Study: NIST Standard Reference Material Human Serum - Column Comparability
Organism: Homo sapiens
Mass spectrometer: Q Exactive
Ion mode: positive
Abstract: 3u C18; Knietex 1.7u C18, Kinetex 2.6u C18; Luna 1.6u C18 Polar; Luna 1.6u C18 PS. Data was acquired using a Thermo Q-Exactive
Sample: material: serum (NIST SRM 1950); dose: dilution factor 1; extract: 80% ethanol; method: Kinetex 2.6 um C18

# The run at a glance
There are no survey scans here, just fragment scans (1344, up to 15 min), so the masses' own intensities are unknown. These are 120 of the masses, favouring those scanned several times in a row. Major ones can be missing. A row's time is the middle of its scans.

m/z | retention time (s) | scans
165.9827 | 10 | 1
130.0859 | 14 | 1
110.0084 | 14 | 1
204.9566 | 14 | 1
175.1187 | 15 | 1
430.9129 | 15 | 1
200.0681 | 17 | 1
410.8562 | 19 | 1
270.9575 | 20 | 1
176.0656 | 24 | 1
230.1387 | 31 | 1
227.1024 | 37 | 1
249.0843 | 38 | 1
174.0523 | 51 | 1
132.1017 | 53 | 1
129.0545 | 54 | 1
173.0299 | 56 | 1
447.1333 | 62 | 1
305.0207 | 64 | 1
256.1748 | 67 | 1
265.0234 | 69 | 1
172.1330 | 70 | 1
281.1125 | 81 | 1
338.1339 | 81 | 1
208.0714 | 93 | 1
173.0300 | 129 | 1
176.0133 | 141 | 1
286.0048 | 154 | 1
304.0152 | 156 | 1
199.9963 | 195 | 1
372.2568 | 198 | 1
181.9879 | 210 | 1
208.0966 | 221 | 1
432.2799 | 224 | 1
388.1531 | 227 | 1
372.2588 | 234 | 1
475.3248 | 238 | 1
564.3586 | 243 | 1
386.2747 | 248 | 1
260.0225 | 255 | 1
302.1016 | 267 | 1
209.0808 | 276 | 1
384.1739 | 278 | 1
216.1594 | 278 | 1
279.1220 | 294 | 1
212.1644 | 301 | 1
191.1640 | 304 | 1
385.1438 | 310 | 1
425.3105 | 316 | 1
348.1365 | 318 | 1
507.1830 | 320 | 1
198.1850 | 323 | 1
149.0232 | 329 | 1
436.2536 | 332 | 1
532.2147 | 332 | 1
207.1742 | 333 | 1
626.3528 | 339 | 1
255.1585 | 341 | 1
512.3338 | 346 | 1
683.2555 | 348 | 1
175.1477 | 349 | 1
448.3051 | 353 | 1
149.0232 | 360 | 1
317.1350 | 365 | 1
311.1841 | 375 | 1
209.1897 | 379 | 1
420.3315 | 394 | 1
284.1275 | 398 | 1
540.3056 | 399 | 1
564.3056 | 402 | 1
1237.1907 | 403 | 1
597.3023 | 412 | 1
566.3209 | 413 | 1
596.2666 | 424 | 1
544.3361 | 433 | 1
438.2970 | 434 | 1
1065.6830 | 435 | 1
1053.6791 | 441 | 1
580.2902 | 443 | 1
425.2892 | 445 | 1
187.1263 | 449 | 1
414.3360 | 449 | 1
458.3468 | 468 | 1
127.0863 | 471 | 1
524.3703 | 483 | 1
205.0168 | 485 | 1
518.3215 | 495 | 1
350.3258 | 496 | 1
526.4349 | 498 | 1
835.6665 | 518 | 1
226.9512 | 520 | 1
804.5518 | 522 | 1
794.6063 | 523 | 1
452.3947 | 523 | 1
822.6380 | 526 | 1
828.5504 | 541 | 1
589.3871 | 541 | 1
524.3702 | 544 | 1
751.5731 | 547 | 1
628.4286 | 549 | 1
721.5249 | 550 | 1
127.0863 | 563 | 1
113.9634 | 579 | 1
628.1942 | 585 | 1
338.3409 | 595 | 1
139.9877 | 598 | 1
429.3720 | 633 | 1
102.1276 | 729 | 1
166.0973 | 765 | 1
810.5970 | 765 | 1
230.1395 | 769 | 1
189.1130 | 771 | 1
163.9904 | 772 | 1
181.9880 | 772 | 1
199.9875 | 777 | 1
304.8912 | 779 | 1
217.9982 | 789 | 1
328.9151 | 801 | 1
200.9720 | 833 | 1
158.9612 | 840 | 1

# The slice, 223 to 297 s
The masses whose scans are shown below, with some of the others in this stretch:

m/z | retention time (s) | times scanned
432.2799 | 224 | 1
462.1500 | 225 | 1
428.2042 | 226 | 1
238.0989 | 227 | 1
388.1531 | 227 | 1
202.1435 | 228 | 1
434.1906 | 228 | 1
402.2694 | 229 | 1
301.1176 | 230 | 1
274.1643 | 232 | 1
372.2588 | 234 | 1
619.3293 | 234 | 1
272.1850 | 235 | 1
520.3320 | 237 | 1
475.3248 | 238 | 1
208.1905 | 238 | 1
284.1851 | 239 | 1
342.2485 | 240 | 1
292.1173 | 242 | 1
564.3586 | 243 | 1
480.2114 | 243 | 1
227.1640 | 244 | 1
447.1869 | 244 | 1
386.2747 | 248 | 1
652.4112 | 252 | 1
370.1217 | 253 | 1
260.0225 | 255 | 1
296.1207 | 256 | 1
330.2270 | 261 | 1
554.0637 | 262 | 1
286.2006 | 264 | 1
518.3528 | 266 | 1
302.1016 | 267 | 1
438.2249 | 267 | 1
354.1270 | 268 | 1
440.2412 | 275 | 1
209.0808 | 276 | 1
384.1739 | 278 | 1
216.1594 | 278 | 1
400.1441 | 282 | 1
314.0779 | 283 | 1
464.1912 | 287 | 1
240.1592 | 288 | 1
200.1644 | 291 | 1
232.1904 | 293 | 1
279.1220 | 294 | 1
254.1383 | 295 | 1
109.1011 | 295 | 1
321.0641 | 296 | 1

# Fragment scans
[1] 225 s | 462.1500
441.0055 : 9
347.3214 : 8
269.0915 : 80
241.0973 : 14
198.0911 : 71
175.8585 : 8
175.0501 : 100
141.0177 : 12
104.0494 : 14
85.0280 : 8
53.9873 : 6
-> Likely O=C1NC(=O)C(c2ccccc2)(c2ccc(OC3OC(C(=O)O)C(O)C(O)C3O)cc2)N1 or a close isomer (C21H20N2O9, [M+NH4]+). Class: Organooxygen compounds.
Annotated peaks: 269.0915 = C15H13N2O3+; 241.0973 = C14H13N2O2+; 198.0911 = C13H12NO+; 175.0501 = C9H7N2O2+; 141.0177 = C6H5O4+; 104.0494 = C7H6N+; 85.0280 = C4H5O2+

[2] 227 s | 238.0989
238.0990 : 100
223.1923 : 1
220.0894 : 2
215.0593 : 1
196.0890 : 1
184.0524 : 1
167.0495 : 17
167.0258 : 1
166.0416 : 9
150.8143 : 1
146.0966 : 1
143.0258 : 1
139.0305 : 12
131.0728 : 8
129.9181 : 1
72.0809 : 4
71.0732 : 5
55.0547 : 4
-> Ion formula C13H17ClNO+; adduct and structure open. Class: Oxazinanes.
Annotated peaks: 238.0990 = C13H17ClNO+ (precursor); 220.0894 = C13H15ClN+ (loss of H2O); 196.0890 = C11H15ClN+ (loss of C2H2O); 184.0524 = C9H11ClNO+ (loss of C4H6); 167.0495 = C9H10ClN+•; 167.0258 = C9H8ClO+ (loss of C4H9N); 166.0416 = C9H9ClN+ (loss of C4H8O); 146.0966 = C10H12N+ (loss of C3H5ClO); 143.0258 = C7H8ClO+ (loss of C6H9N); 139.0305 = C8H8Cl+ (loss of C5H9NO); 131.0728 = C9H9N+•; 72.0809 = C4H10N+; 55.0547 = C4H7+

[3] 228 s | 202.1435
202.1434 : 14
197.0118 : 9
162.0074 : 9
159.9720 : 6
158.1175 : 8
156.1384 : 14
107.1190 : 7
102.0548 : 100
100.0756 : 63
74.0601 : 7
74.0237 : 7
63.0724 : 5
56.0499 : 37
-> C10H20NO3+; most likely C10H19NO3 as [M+H]+. No structure assigned. Class: Carboxylic acids and derivatives.
Candidates for C10H19NO3 [M+H]+, with the chance of each: CC(=O)CC(C)NC(C(=O)O)C(C)C 9%; N-(5-Methyl-3-oxohexyl)alanine, CC(C)CC(=O)CCNC(C)C(=O)O 7%; CC(C)CC(NC(C)CC=O)C(=O)O (in silico) 3%; something else 81%
Annotated peaks: 202.1434 = C10H20NO3+ (precursor); 158.1175 = C8H16NO2+ (loss of C2H4O); 156.1384 = C9H18NO+ (loss of CH2O2); 102.0548 = C4H8NO2+; 100.0756 = C5H10NO+; 74.0601 = C3H8NO+; 74.0237 = C2H4NO2+; 56.0499 = C3H6N+

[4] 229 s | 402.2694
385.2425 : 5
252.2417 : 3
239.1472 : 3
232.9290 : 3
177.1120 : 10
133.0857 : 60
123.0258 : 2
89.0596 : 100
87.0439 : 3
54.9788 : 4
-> C17H40NO9+; most likely C17H36O9 as [M+NH4]+. No structure assigned. Class: Organooxygen compounds.
Candidates for C17H36O9 [M+NH4]+, with the chance of each: COCCOCCOCCOCCOCCOCCOCCOCCO 23%; OCCOCCOCCOCCCOCCOCCOCCOCCO (in silico) 6%; OCCOCCOCCCOCCOCCOCCOCCOCCO (in silico) 3%; something else 68%
Annotated peaks: 385.2425 = C17H37O9+ (loss of NH3); 177.1120 = C8H17O4+; 133.0857 = C6H13O3+; 89.0596 = C4H9O2+

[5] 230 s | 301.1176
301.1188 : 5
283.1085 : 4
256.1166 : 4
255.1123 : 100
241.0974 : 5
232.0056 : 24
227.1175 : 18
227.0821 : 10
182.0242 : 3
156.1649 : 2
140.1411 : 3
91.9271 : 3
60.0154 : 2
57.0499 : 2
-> C16H17N2O4+; most likely C16H16N2O4 as [M+H]+. No structure assigned.
Annotated peaks: 301.1188 = C16H17N2O4+ (precursor); 255.1123 = C15H15N2O2+ (loss of CH2O2); 241.0974 = C14H13N2O2+ (loss of C2H4O2); 227.1175 = C14H15N2O+ (loss of C2H2O3); 227.0821 = C13H11N2O2+ (loss of C3H6O2)

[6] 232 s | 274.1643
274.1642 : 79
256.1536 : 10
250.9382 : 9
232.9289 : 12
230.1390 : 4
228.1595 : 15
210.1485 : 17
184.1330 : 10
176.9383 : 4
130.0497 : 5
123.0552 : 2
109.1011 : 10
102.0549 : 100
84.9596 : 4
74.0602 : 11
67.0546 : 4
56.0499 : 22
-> C13H24NO5+; most likely C13H23NO5 as [M+H]+. No structure assigned. Class: Carboxylic acids and derivatives.
Annotated peaks: 274.1642 = C13H24NO5+ (precursor); 256.1536 = C13H22NO4+ (loss of H2O); 228.1595 = C12H22NO3+ (loss of CH2O2); 210.1485 = C12H20NO2+ (loss of CH2O2 + H2O); 184.1330 = C10H18NO2+ (loss of C3H6O3); 130.0497 = C5H8NO3+; 109.1011 = C8H13+; 102.0549 = C4H8NO2+; 74.0602 = C3H8NO+; 67.0546 = C5H7+; 56.0499 = C3H6N+

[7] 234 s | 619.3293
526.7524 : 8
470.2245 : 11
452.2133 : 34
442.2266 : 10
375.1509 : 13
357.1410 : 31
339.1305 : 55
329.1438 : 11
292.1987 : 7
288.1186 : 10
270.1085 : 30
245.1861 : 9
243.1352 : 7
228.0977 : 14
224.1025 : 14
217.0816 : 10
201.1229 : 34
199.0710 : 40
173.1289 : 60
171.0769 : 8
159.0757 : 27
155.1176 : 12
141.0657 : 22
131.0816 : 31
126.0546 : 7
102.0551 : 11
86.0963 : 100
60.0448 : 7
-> C26H47N6O11+; most likely C26H46N6O11 as [M+H]+. No structure assigned.
Annotated peaks: 470.2245 = C20H32N5O8+; 452.2133 = C19H34NO11+; 375.1509 = C14H23N4O8+; 357.1410 = C14H21N4O7+; 339.1305 = C14H19N4O6+; 329.1438 = C12H25O10+; 288.1186 = C11H18N3O6+; 270.1085 = C11H16N3O5+; 245.1861 = C12H25N2O3+; 243.1352 = C12H15N6+; 228.0977 = C9H14N3O4+; 224.1025 = C10H14N3O3+; 217.0816 = C8H13N2O5+; 201.1229 = C9H17N2O3+; 199.0710 = C8H11N2O4+; 173.1289 = C8H17N2O2+; 171.0769 = C7H11N2O3+; 159.0757 = C6H11N2O3+; 155.1176 = C8H15N2O+; 141.0657 = C6H9N2O2+; 131.0816 = C5H11N2O2+; 126.0546 = C6H8NO2+; 102.0551 = C4H8NO2+; 86.0963 = C5H12N+; 60.0448 = C2H6NO+

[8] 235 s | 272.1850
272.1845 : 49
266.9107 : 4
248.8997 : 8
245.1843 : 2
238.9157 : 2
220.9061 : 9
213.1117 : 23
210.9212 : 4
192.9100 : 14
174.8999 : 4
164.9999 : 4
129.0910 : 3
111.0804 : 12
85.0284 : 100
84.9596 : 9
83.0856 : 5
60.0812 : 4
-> Fragments are those of a acylcarnitine. Mass fits CAR 7:1, C14H25NO4, as [M+H]+.
Annotated peaks: 272.1845 = C14H26NO4+ (precursor); 213.1117 = C11H17O4+ (loss of C3H9N); 111.0804 = C7H11O+; 85.0284 = C4H5O2+; 83.0856 = C6H11+; 60.0812 = C3H10N+

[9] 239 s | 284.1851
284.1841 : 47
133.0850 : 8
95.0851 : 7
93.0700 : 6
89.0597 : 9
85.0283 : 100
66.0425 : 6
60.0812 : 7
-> Ion formula C15H26NO4+; adduct and structure open. Class: Fatty Acyls.
Annotated peaks: 284.1841 = C15H26NO4+ (precursor); 95.0851 = C7H11+; 93.0700 = C7H9+; 85.0283 = C4H5O2+; 60.0812 = C3H10N+

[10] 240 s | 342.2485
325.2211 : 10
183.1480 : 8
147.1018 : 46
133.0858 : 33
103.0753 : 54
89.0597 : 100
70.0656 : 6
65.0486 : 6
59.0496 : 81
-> C15H36NO7+; most likely C15H32O7 as [M+NH4]+. No structure assigned. Class: Organooxygen compounds.
Candidates for C15H32O7 [M+NH4]+, with the chance of each: CCOCCOCCOCCOCCOCCOCCOC 11%; COCCOCCCOCCOCCOCCOCCOC (in silico) 8%; OCCCOCCCOCCCOCCOCCOCCO (in silico) 3%; something else 78%
Annotated peaks: 325.2211 = C15H33O7+ (loss of NH3); 147.1018 = C7H15O3+; 133.0858 = C6H13O3+; 103.0753 = C5H11O2+; 89.0597 = C4H9O2+; 59.0496 = C3H7O+

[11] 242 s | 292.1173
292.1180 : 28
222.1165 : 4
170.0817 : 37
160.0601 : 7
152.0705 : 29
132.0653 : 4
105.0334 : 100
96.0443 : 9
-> Ion formula C15H18NO5+; adduct and structure open. Class: Benzene and substituted derivatives.
Annotated peaks: 292.1180 = C15H18NO5+ (precursor); 170.0817 = C8H12NO3+; 160.0601 = C6H10NO4+; 152.0705 = C8H10NO2+; 132.0653 = C5H10NO3+; 105.0334 = C7H5O+; 96.0443 = C5H6NO+

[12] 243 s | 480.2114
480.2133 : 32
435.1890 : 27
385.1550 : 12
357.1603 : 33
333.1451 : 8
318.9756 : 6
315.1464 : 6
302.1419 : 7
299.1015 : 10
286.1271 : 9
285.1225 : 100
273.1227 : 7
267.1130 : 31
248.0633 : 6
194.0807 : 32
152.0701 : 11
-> C26H30N3O6+; most likely C26H29N3O6 as [M+H]+. No structure assigned. Class: Tetrapyrroles and derivatives.
Candidates for C26H29N3O6 [M+H]+, with the chance of each: C=CC1=C(C)C(=Cc2[nH]c(Cc3[nH]c(C=O)c(C)c3CCC(=O)O)c(CCC(=O)O)c2C)NC1=O 11%; C=CC1=C(C)C(=O)NC1=Cc1[nH]c(Cc2[nH]c(C=O)c(C)c2CCC(=O)O)c(CCC(=O)O)c1C 9%; something else 80%
Annotated peaks: 480.2133 = C26H30N3O6+ (precursor); 385.1550 = C24H21N2O3+; 357.1603 = C23H21N2O2+; 333.1451 = C17H21N2O5+; 299.1015 = C16H15N2O4+; 285.1225 = C16H17N2O3+; 273.1227 = C15H17N2O3+; 267.1130 = C16H15N2O2+; 194.0807 = C10H12NO3+; 152.0701 = C8H10NO2+

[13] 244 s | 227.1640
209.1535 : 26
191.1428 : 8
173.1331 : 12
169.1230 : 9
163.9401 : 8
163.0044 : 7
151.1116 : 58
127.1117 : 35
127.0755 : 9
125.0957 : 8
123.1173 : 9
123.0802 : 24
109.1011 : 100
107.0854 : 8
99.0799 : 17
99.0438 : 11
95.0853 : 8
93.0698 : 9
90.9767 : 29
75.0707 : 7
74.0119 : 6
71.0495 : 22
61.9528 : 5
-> Ion formula C13H23O3+; adduct and structure open.
Annotated peaks: 209.1535 = C13H21O2+ (loss of H2O); 191.1428 = C13H19O+ (loss of 2 H2O); 173.1331 = C13H17+ (loss of 3 H2O); 169.1230 = C10H17O2+ (loss of C3H6O); 151.1116 = C10H15O+ (loss of C3H8O2); 127.1117 = C8H15O+; 127.0755 = C7H11O2+; 125.0957 = C8H13O+; 123.1173 = C9H15+; 123.0802 = C8H11O+; 109.1011 = C8H13+; 107.0854 = C8H11+; 99.0799 = C6H11O+; 99.0438 = C5H7O2+; 95.0853 = C7H11+; 93.0698 = C7H9+; 71.0495 = C4H7O+

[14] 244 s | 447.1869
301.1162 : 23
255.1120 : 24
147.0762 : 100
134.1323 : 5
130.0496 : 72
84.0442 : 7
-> Low-mass fragments fit 147.0762 C5H11N2O3+, 130.0496 C5H8NO3+, 84.0442 C4H6NO+. Candidate ion formulas, none certain: C21H27N4O7+, score 0.50. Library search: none.

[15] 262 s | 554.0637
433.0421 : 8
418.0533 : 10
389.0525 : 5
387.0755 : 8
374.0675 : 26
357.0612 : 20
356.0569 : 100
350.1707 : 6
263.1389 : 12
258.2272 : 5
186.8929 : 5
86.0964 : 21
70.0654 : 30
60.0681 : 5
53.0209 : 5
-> Low-mass fragments fit 86.0964 C5H12N+, 70.0654 C4H8N+. Often a marker: 86.0964 (leucine or isoleucine immonium), 70.0654 (proline immonium); isomers are possible. No confident formula. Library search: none.

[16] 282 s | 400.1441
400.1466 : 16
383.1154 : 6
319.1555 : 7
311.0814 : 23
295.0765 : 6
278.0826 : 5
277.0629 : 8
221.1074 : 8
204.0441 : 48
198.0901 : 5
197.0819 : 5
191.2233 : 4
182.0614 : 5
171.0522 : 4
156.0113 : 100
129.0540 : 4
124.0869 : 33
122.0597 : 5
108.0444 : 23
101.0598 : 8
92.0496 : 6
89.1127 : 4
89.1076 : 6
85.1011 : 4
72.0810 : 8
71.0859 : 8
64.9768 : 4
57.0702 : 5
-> Low-mass fragments fit 124.0869 C6H10N3+, 108.0444 C6H6NO+, 101.0598 C5H9O2+, 92.0496 C6H6N+, 89.1076 C4H13N2+, 72.0810 C4H10N+, 71.0859 C5H11+. No confident formula. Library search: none.

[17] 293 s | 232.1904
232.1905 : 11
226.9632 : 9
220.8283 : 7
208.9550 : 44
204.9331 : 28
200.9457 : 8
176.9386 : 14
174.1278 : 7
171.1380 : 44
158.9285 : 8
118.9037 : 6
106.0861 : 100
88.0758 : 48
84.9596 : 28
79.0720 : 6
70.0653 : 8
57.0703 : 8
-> Best ion formula, uncertain: C12H26NO3+. Another ion of the same compound would help confirm this.
Annotated peaks: 232.1905 = C12H26NO3+ (precursor); 171.1380 = C10H19O2+ (loss of C2H7NO); 106.0861 = C4H12NO2+; 88.0758 = C4H10NO+; 70.0653 = C4H8N+; 57.0703 = C4H9+

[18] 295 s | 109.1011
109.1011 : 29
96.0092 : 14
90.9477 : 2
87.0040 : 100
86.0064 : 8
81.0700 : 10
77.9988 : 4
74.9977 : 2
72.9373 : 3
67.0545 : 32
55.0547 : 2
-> Ion formula C8H13+; adduct and structure open. Possibly formed in the source. Some main peaks are unassigned, so the spectrum may be mixed.

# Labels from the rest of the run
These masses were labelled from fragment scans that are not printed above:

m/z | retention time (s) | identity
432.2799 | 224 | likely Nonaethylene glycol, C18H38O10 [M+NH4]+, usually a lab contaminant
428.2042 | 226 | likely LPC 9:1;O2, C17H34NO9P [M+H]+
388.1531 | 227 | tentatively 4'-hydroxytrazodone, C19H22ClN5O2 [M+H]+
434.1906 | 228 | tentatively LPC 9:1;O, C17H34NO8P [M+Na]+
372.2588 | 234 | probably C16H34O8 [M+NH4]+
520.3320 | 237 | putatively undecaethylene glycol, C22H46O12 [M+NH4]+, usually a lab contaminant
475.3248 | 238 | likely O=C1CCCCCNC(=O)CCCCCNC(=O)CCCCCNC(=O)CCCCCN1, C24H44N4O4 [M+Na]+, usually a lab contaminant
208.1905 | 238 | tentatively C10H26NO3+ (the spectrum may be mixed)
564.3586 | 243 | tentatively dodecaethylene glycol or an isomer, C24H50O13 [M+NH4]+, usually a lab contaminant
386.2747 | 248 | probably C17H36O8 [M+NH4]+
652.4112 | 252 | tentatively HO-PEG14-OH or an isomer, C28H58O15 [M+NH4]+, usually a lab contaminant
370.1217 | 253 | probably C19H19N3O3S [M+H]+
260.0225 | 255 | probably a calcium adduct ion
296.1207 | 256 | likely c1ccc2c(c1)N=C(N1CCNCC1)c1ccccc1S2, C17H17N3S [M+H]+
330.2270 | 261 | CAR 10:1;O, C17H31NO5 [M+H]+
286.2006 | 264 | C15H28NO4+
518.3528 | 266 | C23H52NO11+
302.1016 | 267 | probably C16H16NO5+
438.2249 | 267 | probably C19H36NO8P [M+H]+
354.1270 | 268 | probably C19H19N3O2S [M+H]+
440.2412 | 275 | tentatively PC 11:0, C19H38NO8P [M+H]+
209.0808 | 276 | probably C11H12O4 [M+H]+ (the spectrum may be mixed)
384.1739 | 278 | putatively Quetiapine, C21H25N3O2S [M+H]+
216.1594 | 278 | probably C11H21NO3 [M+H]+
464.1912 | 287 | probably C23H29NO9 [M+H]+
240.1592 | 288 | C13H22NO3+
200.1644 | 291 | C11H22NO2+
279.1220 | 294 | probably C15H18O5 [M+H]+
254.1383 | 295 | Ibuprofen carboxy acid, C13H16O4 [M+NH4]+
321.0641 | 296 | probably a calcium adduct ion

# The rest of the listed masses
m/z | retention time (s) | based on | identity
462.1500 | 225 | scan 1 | likely O=C1NC(=O)C(c2ccccc2)(c2ccc(OC3OC(C(=O)O)C(O)C(O)C3O)cc2)N1 or an isomer, C21H20N2O9 [M+NH4]+
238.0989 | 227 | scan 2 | C13H17ClNO+
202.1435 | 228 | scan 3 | probably C10H19NO3 [M+H]+
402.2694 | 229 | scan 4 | probably C17H36O9 [M+NH4]+
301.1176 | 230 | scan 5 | probably C16H16N2O4 [M+H]+
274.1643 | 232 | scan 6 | probably C13H23NO5 [M+H]+
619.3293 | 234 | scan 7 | probably C26H46N6O11 [M+H]+
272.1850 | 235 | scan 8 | CAR 7:1, C14H25NO4 [M+H]+
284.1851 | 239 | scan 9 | C15H26NO4+
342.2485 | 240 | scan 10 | probably C15H32O7 [M+NH4]+
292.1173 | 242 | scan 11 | C15H18NO5+
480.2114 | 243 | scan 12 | probably C26H29N3O6 [M+H]+
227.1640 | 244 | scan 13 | C13H23O3+
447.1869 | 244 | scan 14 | unknown
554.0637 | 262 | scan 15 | unknown
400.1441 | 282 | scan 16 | unknown
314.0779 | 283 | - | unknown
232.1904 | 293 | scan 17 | tentatively C12H26NO3+
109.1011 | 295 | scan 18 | probably C8H13+ (the spectrum may be mixed)